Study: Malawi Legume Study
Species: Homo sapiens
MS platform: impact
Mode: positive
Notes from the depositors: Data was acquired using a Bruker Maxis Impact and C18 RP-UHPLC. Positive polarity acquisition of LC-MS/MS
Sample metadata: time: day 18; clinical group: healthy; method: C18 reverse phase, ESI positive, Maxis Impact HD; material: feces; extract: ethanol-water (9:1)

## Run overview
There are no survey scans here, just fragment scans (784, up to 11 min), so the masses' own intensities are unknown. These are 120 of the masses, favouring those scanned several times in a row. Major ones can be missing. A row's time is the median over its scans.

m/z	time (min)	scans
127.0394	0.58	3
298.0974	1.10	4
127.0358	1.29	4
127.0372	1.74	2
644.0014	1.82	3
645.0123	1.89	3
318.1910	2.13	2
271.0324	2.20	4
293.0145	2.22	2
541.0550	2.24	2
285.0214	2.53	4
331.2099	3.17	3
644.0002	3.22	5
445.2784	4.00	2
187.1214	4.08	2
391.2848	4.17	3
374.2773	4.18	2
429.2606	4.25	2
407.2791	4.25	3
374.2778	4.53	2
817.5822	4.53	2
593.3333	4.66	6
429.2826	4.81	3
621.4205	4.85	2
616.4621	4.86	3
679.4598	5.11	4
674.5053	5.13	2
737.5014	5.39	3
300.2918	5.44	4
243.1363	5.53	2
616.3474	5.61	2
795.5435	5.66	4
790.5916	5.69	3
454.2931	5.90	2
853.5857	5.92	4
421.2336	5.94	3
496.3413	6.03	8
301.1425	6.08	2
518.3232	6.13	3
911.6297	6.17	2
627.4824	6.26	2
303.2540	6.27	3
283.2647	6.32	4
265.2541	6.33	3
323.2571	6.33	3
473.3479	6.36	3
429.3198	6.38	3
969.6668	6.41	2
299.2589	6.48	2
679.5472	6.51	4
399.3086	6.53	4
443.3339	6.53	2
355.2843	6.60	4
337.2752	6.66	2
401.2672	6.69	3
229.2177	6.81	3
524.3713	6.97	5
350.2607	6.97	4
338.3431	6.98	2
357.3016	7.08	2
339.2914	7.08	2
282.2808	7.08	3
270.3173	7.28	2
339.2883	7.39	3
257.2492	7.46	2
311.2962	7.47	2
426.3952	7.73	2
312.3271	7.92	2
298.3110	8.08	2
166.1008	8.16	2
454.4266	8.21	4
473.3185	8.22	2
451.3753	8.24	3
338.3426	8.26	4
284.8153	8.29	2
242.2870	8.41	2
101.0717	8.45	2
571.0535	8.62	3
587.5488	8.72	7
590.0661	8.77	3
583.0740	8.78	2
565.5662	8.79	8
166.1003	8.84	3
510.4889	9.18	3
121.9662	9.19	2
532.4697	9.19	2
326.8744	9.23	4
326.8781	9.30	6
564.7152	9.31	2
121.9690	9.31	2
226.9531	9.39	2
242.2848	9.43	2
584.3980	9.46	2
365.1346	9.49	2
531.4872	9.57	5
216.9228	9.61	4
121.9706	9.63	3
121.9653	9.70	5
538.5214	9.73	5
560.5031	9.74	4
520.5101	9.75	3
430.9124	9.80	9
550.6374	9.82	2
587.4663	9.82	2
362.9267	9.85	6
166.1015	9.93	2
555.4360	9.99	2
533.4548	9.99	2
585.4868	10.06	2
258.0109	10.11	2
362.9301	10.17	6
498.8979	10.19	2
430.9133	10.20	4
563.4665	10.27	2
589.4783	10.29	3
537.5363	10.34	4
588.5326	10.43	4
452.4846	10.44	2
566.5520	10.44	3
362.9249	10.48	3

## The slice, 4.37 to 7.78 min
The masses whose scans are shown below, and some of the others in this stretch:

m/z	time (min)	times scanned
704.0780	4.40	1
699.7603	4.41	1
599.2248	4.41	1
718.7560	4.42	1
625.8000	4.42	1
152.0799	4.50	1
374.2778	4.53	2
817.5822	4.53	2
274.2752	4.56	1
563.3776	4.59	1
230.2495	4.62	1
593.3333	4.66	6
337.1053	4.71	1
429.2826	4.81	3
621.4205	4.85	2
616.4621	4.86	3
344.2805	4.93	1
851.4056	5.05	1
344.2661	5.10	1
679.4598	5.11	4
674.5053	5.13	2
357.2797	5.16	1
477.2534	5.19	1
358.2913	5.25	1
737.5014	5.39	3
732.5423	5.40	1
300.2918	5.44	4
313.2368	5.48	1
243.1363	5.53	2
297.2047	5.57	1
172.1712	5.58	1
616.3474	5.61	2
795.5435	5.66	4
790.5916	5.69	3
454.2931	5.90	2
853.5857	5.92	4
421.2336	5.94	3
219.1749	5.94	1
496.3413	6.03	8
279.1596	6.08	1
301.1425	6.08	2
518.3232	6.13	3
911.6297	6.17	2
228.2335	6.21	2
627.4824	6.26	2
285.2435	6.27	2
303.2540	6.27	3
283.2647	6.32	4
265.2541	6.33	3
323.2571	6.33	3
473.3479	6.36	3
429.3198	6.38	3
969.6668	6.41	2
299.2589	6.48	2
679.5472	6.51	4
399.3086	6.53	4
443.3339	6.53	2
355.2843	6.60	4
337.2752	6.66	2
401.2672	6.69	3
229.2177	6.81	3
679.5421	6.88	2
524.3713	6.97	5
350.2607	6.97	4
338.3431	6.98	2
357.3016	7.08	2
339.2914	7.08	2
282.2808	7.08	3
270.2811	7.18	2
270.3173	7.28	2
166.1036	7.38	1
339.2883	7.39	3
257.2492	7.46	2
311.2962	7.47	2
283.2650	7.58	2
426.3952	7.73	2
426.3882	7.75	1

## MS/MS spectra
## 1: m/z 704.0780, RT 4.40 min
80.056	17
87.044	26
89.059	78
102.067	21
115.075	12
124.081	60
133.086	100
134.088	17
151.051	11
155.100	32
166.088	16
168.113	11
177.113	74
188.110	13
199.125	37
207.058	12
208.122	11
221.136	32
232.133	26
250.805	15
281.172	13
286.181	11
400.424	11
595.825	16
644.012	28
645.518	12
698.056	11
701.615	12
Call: Formula only (level 4): C21H23F2N5O18S, [M+H]+.
Annotated peaks:
- 644.012 C19H16F2N3O18S+ loss of C2H8N2
- 286.181 C18H24NO2+
- 188.110 C9H15FNO2+
- 168.113 C8H14N3O+
- 133.086 C6H13O3+
- 115.075 C6H11O2+
- 102.067 C3H8N3O+
- 89.059 C4H9O2+
- 87.044 C4H7O2+

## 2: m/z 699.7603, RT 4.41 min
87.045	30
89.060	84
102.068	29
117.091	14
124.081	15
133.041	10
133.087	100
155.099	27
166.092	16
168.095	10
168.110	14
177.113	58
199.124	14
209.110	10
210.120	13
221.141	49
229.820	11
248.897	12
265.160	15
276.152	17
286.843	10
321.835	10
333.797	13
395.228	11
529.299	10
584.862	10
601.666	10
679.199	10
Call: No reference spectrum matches. No formula scored well. Low-mass fragments fit 89.060 C4H9O2+, 87.045 C4H7O2+.

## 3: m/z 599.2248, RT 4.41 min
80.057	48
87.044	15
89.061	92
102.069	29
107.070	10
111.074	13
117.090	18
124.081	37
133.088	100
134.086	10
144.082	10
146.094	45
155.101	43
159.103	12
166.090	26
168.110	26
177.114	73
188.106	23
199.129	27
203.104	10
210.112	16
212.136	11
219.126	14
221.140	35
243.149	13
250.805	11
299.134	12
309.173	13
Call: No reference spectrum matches. No formula scored well. Low-mass fragments fit 144.082 C10H10N+, 107.070 C4H11O3+, 89.061 C4H9O2+, 87.044 C4H7O2+.

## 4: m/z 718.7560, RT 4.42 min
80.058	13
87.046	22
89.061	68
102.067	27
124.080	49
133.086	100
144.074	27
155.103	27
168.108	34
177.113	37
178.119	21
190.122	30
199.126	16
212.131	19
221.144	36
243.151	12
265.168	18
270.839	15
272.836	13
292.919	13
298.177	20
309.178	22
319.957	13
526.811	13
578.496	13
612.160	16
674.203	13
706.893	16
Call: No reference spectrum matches. No formula scored well. Low-mass fragments fit 89.061 C4H9O2+, 87.046 C4H7O2+.

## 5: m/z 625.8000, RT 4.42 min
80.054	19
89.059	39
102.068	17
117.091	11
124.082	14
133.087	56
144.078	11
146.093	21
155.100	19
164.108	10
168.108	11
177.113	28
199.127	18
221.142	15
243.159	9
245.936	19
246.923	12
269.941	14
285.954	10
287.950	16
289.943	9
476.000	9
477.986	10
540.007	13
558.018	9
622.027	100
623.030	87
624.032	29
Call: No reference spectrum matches. No formula scored well. Low-mass fragments fit 133.087 C6H13O3+, 89.059 C4H9O2+.

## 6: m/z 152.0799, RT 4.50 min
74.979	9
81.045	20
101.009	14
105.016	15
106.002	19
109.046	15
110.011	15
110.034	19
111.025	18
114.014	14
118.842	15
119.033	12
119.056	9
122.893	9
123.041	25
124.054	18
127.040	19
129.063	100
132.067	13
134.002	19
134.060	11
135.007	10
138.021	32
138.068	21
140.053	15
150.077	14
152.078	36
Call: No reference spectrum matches. No formula scored well. Neutral losses: C3H6 to 110.034.

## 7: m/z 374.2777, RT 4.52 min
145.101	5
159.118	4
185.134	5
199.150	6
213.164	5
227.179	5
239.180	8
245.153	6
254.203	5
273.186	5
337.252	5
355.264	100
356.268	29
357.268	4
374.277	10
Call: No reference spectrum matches. Tentative formulas, best first: C22H36N3O2+ 0.18; C20H37N3NaO2+ 0.12.

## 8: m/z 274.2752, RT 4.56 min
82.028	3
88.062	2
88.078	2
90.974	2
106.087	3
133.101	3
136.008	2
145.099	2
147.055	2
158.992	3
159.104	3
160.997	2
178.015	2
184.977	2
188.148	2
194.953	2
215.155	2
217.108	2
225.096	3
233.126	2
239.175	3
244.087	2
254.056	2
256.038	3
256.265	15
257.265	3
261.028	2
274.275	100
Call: Tentative composition C16H36NO2+.

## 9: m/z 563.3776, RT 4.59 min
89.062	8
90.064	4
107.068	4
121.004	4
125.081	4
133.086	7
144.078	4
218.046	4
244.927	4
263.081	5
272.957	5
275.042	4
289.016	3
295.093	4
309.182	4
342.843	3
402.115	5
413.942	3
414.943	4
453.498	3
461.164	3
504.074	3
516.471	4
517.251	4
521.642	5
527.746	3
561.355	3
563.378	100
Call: The ion is C27H56NaO10+. Another ion of the same compound would help confirm this.

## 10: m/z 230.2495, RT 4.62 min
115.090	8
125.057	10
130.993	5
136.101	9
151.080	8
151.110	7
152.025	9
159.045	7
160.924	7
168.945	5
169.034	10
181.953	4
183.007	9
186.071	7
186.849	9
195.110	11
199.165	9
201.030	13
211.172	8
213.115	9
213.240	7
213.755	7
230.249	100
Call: Tentative composition C14H32NO+. A better scan would help confirm this.

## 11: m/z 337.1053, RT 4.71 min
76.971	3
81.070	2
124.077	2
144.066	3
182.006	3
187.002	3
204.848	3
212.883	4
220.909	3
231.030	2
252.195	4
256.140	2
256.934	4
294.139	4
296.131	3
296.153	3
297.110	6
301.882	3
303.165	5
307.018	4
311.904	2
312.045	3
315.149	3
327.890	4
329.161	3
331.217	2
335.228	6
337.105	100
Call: The ion is C18H18NaO5+. Another ion of the same compound would help confirm this.

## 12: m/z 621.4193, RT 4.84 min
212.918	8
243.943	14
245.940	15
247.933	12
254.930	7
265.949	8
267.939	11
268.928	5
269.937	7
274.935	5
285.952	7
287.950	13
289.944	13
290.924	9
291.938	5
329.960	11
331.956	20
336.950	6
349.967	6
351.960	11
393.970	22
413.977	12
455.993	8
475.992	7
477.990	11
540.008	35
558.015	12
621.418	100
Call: The ion is C30H62NaO11+. Another ion of the same compound would help confirm this. Much of the strong signal is not assigned to this ion.

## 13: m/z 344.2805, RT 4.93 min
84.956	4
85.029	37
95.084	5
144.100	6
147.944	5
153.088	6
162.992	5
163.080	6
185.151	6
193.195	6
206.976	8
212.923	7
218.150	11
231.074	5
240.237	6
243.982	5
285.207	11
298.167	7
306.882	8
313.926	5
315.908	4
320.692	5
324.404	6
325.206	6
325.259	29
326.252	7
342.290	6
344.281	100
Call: Tentative composition C19H38NO4+.

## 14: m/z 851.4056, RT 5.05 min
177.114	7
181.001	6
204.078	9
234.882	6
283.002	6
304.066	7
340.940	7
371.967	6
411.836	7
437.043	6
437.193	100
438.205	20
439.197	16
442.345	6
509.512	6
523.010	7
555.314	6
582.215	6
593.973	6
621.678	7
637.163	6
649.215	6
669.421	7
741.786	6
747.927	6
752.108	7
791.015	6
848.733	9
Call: Tentative composition C48H60NaO12+. A better scan would help confirm this.

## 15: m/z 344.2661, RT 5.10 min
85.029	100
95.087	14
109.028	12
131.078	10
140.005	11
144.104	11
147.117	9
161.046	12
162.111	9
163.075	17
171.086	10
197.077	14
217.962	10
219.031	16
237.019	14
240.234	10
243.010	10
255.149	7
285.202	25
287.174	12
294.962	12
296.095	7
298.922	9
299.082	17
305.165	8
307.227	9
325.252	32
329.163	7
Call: Tentative composition C19H35N3NaO+. Another ion of the same compound would help confirm this.

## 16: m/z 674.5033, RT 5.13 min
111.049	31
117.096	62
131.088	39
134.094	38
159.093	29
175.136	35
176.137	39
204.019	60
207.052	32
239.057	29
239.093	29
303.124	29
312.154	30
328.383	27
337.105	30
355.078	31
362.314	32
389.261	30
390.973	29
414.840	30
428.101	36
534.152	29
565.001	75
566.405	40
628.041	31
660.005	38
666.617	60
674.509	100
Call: Tentative composition C33H72NO12+. A better scan would help confirm this. Much of the strong signal is not assigned to this ion.

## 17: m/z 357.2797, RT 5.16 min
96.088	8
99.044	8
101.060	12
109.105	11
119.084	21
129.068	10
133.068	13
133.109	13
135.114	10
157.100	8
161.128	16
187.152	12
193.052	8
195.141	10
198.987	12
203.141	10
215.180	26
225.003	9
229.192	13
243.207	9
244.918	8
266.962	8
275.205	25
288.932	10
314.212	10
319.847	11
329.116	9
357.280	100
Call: Tentative composition C24H37O2+.

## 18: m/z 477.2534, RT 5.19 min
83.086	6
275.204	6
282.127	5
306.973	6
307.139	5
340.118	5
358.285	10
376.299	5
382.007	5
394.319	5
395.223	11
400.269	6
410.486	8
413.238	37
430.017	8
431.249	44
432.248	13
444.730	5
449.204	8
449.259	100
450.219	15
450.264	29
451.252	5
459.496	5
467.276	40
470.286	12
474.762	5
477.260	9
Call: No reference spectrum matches. No formula scored well. Neutral losses: CO to 449.259, CH2O2 to 431.249, CH2O2 + H2O to 413.238. Low-mass fragments fit 83.086 C6H11+.

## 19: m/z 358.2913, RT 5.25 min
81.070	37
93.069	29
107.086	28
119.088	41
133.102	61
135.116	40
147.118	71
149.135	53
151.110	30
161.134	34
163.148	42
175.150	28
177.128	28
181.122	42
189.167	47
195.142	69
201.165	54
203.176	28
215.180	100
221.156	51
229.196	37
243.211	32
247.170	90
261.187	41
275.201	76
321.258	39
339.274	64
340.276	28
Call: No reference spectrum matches. No formula scored well. Low-mass fragments fit 147.118 C11H15+, 133.102 C10H13+, 107.086 C8H11+.

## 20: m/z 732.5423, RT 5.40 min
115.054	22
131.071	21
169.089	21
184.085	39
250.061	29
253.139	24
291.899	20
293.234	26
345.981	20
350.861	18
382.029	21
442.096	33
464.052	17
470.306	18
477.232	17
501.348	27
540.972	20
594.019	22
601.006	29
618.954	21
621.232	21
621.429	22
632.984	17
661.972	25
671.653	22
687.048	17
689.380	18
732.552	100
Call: Tentative composition C36H78NO13+. A better scan would help confirm this. Much of the strong signal is not assigned to this ion.

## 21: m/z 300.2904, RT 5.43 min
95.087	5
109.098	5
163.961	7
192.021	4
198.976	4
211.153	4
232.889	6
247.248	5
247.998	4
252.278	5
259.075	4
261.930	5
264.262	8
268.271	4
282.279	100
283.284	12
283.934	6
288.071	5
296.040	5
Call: Ion C18H38NO2+, likely [M+H]+ of C18H37NO2; structure open.
Annotated peaks:
- 282.279 C18H36NO+ loss of H2O
- 95.087 C7H11+
Chance of each structure for C18H37NO2 [M+H]+:
- 3-dehydro-sphinganine, CCCCCCCCCCCCCCCC(=O)C(N)CO (0.09)
- none of these (0.91)

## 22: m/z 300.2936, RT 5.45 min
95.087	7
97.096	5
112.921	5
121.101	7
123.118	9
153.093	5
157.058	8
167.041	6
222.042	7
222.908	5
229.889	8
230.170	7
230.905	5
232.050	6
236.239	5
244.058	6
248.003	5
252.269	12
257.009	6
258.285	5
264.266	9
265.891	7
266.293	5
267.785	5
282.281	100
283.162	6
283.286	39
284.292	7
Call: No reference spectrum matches. No formula scored well. Low-mass fragments fit 95.087 C7H11+.

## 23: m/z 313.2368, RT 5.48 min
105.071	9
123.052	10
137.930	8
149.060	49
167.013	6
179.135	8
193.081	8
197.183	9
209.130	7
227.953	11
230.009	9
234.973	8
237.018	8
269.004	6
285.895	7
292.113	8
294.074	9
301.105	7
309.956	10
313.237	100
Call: Tentative composition C18H33O4+. A better scan would help confirm this.

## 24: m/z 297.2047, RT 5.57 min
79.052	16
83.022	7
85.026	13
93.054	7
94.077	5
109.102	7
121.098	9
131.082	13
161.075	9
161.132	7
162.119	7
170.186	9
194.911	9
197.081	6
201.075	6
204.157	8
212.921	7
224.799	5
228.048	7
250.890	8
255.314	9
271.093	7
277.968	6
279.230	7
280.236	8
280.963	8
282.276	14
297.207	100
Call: The ion is C15H30NaO4+. Another ion of the same compound would help confirm this.

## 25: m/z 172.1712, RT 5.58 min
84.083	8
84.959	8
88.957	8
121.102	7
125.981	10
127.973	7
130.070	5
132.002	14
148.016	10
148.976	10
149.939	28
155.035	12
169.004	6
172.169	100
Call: Tentative composition C10H22NO+. A better scan would help confirm this.

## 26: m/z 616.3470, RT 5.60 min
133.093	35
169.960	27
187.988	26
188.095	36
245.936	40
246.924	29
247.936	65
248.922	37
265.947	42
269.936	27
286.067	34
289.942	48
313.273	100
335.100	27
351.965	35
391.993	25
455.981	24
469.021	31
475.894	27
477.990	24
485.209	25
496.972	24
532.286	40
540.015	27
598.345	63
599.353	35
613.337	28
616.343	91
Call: Tentative composition C27H55NO12P+. Much of the strong signal is not assigned to this ion.

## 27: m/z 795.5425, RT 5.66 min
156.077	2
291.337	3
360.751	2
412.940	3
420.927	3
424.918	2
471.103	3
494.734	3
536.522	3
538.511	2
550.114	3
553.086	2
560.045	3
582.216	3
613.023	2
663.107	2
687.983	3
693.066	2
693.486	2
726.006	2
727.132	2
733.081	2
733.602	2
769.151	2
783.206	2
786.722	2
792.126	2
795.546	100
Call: Tentative composition C39H80NaO14+. Another ion of the same compound would help confirm this.

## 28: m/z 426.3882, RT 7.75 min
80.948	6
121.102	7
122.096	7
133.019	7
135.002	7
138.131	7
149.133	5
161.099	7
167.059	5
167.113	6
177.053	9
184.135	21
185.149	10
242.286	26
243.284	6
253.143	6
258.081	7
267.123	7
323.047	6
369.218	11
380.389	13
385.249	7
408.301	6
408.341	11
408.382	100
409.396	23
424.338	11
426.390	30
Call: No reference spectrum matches. No formula scored well. Low-mass fragments fit 149.133 C11H17+, 121.102 C9H13+.

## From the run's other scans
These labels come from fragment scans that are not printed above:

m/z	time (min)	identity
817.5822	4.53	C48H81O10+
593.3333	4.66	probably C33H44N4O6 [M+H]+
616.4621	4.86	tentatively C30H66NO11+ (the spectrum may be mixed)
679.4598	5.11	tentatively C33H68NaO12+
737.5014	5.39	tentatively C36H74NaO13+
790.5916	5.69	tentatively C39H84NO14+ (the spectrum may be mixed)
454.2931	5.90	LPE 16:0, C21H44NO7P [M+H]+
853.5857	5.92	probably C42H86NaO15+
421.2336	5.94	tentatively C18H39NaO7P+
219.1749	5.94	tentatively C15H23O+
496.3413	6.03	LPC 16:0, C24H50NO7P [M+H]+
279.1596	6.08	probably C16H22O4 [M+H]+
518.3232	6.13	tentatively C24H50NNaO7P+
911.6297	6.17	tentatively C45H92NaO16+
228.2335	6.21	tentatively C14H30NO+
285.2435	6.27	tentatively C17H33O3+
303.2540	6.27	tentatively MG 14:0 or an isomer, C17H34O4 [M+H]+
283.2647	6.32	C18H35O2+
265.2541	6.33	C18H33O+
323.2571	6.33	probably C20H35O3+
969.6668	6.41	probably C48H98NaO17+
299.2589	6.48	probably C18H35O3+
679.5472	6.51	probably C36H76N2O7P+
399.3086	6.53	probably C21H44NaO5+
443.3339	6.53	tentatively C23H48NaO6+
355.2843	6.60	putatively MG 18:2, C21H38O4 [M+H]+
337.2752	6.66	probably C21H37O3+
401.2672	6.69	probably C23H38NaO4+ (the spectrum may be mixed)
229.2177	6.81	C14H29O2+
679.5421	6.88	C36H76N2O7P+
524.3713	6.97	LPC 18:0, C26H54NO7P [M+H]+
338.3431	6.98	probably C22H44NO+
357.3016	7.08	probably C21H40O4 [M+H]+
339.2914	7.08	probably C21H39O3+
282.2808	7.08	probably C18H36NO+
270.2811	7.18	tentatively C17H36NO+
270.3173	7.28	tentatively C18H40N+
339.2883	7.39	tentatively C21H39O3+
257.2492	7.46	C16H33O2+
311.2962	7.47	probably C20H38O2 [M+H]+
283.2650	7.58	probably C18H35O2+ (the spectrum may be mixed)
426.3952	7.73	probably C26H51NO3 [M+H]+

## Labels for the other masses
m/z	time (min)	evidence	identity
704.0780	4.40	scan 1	probably C21H23F2N5O18S [M+H]+
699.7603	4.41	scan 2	unassigned
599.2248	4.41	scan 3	unassigned
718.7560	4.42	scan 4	unassigned
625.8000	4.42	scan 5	unassigned
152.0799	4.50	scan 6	unassigned
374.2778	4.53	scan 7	unassigned
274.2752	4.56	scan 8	tentatively C16H36NO2+
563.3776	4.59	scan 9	probably C27H56NaO10+
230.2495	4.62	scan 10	tentatively C14H32NO+
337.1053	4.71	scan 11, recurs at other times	probably C18H18NaO5+ (perhaps background, or a peak's tail)
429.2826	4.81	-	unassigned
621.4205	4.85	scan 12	probably C30H62NaO11+ (the spectrum may be mixed)
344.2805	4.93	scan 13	tentatively C19H38NO4+
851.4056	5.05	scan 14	tentatively C48H60NaO12+
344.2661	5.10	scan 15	tentatively C19H35N3NaO+
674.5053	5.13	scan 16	tentatively C33H72NO12+ (the spectrum may be mixed)
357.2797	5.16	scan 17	tentatively C24H37O2+
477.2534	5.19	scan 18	unassigned
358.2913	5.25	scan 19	unassigned
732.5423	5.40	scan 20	tentatively C36H78NO13+ (the spectrum may be mixed)
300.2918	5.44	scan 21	probably C18H37NO2 [M+H]+
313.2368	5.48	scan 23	tentatively C18H33O4+
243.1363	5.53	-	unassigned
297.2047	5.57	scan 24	probably C15H30NaO4+
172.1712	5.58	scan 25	tentatively C10H22NO+
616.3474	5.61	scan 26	tentatively C27H55NO12P+ (the spectrum may be mixed)
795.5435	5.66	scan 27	tentatively C39H80NaO14+
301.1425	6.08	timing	probably [M+Na]+ of the molecule that gives 279.1596 (C16H22O4)
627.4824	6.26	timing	probably [2M+Na]+ of the molecule that gives 303.2540 (tentatively MG 14:0 or an isomer)
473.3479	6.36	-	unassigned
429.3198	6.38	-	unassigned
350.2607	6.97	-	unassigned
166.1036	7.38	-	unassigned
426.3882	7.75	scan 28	unassigned

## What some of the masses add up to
- At 6.08 min, 2 masses probably come from one molecule, C16H22O4: 279.1596 [M+H]+ and 301.1425 [M+Na]+.
- At 6.27 min, 2 masses probably come from one molecule, tentatively MG 14:0 or an isomer (C17H34O4): 303.2540 [M+H]+ and 627.4824 [2M+Na]+.